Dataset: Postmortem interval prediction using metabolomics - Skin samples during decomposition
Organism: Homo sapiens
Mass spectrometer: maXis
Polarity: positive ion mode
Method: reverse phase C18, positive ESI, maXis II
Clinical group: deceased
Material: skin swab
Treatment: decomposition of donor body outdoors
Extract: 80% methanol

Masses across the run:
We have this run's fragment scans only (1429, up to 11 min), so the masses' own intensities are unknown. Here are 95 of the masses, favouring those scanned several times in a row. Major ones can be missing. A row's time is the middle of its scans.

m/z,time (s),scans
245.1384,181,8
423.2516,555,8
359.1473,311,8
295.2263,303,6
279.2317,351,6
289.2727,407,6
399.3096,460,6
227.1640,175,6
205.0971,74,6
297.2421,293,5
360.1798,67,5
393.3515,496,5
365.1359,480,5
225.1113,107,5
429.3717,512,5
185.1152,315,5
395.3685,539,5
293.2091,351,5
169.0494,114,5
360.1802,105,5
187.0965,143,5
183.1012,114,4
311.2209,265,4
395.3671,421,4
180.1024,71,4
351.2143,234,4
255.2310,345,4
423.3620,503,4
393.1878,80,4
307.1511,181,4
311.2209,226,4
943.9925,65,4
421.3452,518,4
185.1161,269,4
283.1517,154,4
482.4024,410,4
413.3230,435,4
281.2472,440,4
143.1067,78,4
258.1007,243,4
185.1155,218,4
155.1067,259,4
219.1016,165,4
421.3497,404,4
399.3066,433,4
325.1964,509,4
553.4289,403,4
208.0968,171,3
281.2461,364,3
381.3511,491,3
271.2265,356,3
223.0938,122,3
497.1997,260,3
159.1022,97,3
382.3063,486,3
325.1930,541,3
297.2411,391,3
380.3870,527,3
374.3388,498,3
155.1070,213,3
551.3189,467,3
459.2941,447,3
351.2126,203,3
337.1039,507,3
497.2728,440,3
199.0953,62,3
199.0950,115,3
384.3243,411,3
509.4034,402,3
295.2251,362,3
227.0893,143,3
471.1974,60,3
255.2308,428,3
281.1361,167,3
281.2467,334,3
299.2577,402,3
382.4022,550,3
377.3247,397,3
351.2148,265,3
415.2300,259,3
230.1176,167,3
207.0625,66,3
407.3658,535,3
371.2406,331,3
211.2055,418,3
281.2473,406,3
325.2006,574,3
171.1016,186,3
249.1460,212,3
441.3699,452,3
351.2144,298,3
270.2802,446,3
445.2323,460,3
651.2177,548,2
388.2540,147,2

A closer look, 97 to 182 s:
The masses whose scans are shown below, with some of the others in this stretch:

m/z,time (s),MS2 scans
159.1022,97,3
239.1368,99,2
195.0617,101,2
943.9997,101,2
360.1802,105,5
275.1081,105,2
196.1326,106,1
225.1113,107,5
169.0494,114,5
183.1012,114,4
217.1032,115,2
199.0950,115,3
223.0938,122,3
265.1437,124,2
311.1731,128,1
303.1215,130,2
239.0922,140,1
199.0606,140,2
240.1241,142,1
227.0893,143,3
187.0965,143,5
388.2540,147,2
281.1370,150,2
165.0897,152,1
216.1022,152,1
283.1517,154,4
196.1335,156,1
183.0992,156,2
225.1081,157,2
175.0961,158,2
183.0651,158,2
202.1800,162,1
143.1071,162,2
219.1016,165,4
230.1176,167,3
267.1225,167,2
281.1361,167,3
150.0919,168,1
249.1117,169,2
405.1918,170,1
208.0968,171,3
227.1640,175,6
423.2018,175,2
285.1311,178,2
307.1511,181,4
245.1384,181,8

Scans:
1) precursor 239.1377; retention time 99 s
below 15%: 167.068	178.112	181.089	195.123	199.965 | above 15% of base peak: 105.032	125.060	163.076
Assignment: Ranked ion formulas (unconfirmed): C12H19N2O3+, score 0.66. If right, neutral C12H18N2O3, [M+H]+. Assuming C12H19N2O3+: assigned product ions: 163.076 C10H11O2+, 125.060 C7H9O2+, 105.032 C7H5O+. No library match.

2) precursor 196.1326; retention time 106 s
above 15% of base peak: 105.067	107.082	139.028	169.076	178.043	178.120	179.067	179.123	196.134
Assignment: Best ion formula, uncertain: C11H18NO2+.

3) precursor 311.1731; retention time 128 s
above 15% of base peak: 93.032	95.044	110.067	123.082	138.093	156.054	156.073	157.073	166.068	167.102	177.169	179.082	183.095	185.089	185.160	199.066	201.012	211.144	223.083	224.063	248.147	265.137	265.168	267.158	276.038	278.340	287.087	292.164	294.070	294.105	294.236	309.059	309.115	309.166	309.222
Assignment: Best ion formula, uncertain: C14H23N4O4+. A better scan would help confirm this.

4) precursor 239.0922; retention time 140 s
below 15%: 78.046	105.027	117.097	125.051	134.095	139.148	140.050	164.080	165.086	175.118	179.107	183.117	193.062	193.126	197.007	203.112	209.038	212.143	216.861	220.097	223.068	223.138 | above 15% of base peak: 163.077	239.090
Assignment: Best ion formula, uncertain: C12H15O5+. A better scan would help confirm this.

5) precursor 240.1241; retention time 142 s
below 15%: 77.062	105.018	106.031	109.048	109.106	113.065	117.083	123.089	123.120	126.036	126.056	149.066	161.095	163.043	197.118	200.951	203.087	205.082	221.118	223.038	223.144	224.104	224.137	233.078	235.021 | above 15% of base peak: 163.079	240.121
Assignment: Mass differences fit HNCO to 197.118. Small ions: 109.048 C3H9O4+, 105.018 C3H5O4+. No confident formula. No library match.

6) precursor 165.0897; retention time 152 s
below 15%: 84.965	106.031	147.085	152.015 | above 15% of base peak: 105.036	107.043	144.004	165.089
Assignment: Best ion formula, uncertain: C10H13O2+. A better scan would help confirm this.

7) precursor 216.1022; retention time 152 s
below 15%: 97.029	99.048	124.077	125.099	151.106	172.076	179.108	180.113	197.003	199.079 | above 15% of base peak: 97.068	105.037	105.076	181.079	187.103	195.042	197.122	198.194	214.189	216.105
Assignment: Small ions: 124.077 C7H10NO+. No confident formula. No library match.

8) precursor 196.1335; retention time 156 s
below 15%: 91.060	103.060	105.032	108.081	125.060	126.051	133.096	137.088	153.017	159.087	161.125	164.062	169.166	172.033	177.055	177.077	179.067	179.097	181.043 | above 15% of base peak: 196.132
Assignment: Small ions: 108.081 C7H10N+. No confident formula. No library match.

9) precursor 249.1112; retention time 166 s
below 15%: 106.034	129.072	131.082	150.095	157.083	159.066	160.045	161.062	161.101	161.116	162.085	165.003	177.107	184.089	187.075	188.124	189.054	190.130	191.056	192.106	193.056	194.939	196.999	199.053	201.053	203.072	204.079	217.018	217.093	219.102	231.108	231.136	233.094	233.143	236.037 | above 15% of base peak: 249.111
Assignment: Best ion formula, uncertain: C14H17O4+. A better scan would help confirm this.

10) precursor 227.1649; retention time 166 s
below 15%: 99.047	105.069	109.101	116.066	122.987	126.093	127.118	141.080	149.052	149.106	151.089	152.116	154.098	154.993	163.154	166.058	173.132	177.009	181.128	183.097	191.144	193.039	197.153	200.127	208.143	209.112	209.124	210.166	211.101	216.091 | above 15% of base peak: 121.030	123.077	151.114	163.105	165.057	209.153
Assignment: Composition C13H23O3+; not identified further. A better scan would help confirm this. Much of the strong signal is not assigned to this ion.

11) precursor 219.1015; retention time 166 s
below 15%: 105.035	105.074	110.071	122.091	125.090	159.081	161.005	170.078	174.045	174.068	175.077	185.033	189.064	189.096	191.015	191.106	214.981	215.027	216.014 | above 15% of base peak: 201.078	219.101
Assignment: Composition C13H15O3+; not identified further. A better scan would help confirm this.

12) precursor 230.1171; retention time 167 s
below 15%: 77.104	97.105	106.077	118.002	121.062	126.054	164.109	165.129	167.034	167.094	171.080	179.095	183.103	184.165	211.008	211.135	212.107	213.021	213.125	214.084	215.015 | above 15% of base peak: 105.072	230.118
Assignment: Mass differences fit H2O to 212.107. Small ions: 165.129 C11H17O+. No confident formula. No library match.

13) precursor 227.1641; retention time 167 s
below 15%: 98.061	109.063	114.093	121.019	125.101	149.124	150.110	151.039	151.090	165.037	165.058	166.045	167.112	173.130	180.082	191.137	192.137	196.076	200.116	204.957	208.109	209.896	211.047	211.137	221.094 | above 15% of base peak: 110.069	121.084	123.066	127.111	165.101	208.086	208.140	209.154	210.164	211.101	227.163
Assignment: Best ion formula, uncertain: C13H23O3+.

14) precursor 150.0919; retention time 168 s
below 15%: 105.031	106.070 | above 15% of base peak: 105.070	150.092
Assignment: Best ion formula, uncertain: C9H12NO+. A better scan would help confirm this.
Fragment ions:
150.092 C9H12NO+ precursor
105.070 C8H9+ (CH3NO lost)

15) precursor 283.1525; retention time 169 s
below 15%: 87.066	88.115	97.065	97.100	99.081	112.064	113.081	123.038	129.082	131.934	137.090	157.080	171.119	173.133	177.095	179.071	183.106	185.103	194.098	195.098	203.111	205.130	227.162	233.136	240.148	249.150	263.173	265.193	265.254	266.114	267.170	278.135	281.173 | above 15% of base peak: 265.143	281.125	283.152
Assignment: Best ion formula, uncertain: C15H23O5+. A better scan would help confirm this.

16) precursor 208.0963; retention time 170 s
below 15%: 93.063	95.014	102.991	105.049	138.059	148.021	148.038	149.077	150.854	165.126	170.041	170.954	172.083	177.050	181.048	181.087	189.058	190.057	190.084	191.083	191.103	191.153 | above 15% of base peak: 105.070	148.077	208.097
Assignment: Ion C11H14NO3+, likely [M+H]+ of C11H13NO3; structure open.

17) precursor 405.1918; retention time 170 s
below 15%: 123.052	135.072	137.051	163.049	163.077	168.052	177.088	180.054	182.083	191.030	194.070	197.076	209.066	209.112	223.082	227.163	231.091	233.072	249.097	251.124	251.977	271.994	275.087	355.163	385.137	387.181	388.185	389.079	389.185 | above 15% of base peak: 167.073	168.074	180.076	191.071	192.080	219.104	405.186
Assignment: Best ion formula, uncertain: C22H29O7+. A better scan would help confirm this. Much of the strong signal is not assigned to this ion.

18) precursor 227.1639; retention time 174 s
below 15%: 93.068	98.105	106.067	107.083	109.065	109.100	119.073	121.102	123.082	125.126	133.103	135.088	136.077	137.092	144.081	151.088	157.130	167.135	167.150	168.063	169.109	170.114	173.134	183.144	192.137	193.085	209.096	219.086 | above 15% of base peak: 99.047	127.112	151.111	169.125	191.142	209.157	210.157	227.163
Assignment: Ion C13H23O3+, likely [M+H]+ of C13H22O3; structure open.

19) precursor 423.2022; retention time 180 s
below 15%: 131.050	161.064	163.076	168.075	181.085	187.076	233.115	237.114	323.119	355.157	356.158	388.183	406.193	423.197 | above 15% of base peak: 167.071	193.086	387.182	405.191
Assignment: [M+H]+ of C22H30O8; best candidate, uncertain: 5,5'-Dimethoxysecoisolariciresinol, COc1cc(CC(CO)C(CO)Cc2cc(OC)c(O)c(OC)c2)cc(OC)c1O.
Chance of each structure for C22H30O8 [M+H]+:
5,5'-Dimethoxysecoisolariciresinol, COc1cc(CC(CO)C(CO)Cc2cc(OC)c(O)c(OC)c2)cc(OC)c1O: 57%
none of these: 43%
Fragment ions:
423.197 C22H31O8+ precursor
405.191 C22H29O7+ (H2O lost)
387.182 C22H27O6+ (2 H2O lost)
355.157 C21H23O5+
233.115 C14H17O3+
193.086 C11H13O3+
167.071 C9H11O3+
163.076 C10H11O2+

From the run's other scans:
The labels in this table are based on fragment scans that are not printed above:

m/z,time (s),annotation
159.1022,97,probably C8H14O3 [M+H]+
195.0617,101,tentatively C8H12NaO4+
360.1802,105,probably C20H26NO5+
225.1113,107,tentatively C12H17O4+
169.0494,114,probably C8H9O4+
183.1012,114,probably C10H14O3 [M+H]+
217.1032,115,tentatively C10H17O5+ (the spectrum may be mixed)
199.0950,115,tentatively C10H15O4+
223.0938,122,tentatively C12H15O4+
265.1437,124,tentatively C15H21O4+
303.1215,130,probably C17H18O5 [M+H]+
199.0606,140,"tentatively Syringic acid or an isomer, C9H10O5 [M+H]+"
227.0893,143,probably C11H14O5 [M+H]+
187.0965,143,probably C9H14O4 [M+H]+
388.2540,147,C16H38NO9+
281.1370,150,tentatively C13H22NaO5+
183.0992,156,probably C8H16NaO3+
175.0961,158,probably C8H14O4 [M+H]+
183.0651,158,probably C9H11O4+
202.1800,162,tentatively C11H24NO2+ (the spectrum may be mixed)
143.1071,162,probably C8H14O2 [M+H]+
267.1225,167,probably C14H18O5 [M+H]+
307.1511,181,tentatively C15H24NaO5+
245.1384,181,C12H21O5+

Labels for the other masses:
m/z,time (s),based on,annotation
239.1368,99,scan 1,unknown
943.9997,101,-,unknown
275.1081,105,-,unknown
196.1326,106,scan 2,tentatively C11H18NO2+
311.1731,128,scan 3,tentatively C14H23N4O4+
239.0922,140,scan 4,tentatively C12H15O5+
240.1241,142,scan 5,unknown
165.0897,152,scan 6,tentatively C10H13O2+
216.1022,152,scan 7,unknown
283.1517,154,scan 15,tentatively C15H23O5+
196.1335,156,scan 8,unknown
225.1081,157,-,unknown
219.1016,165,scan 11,probably C13H15O3+
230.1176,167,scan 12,unknown
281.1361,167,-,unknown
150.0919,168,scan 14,tentatively C9H12NO+
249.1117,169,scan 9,tentatively C14H17O4+
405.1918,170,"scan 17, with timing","probably [M+H-H2O]+ of the molecule that gives 423.2018 (tentatively 5,5'-Dimethoxysecoisolariciresinol)"
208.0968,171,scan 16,probably C11H13NO3 [M+H]+
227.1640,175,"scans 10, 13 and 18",probably C13H22O3 [M+H]+
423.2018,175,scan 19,"tentatively 5,5'-Dimethoxysecoisolariciresinol, C22H30O8 [M+H]+"
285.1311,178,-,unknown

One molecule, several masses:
- At 175 s, 2 masses probably come from one molecule, tentatively 5,5'-Dimethoxysecoisolariciresinol (C22H30O8): 423.2018 [M+H]+ and 405.1918 [M+H-H2O]+.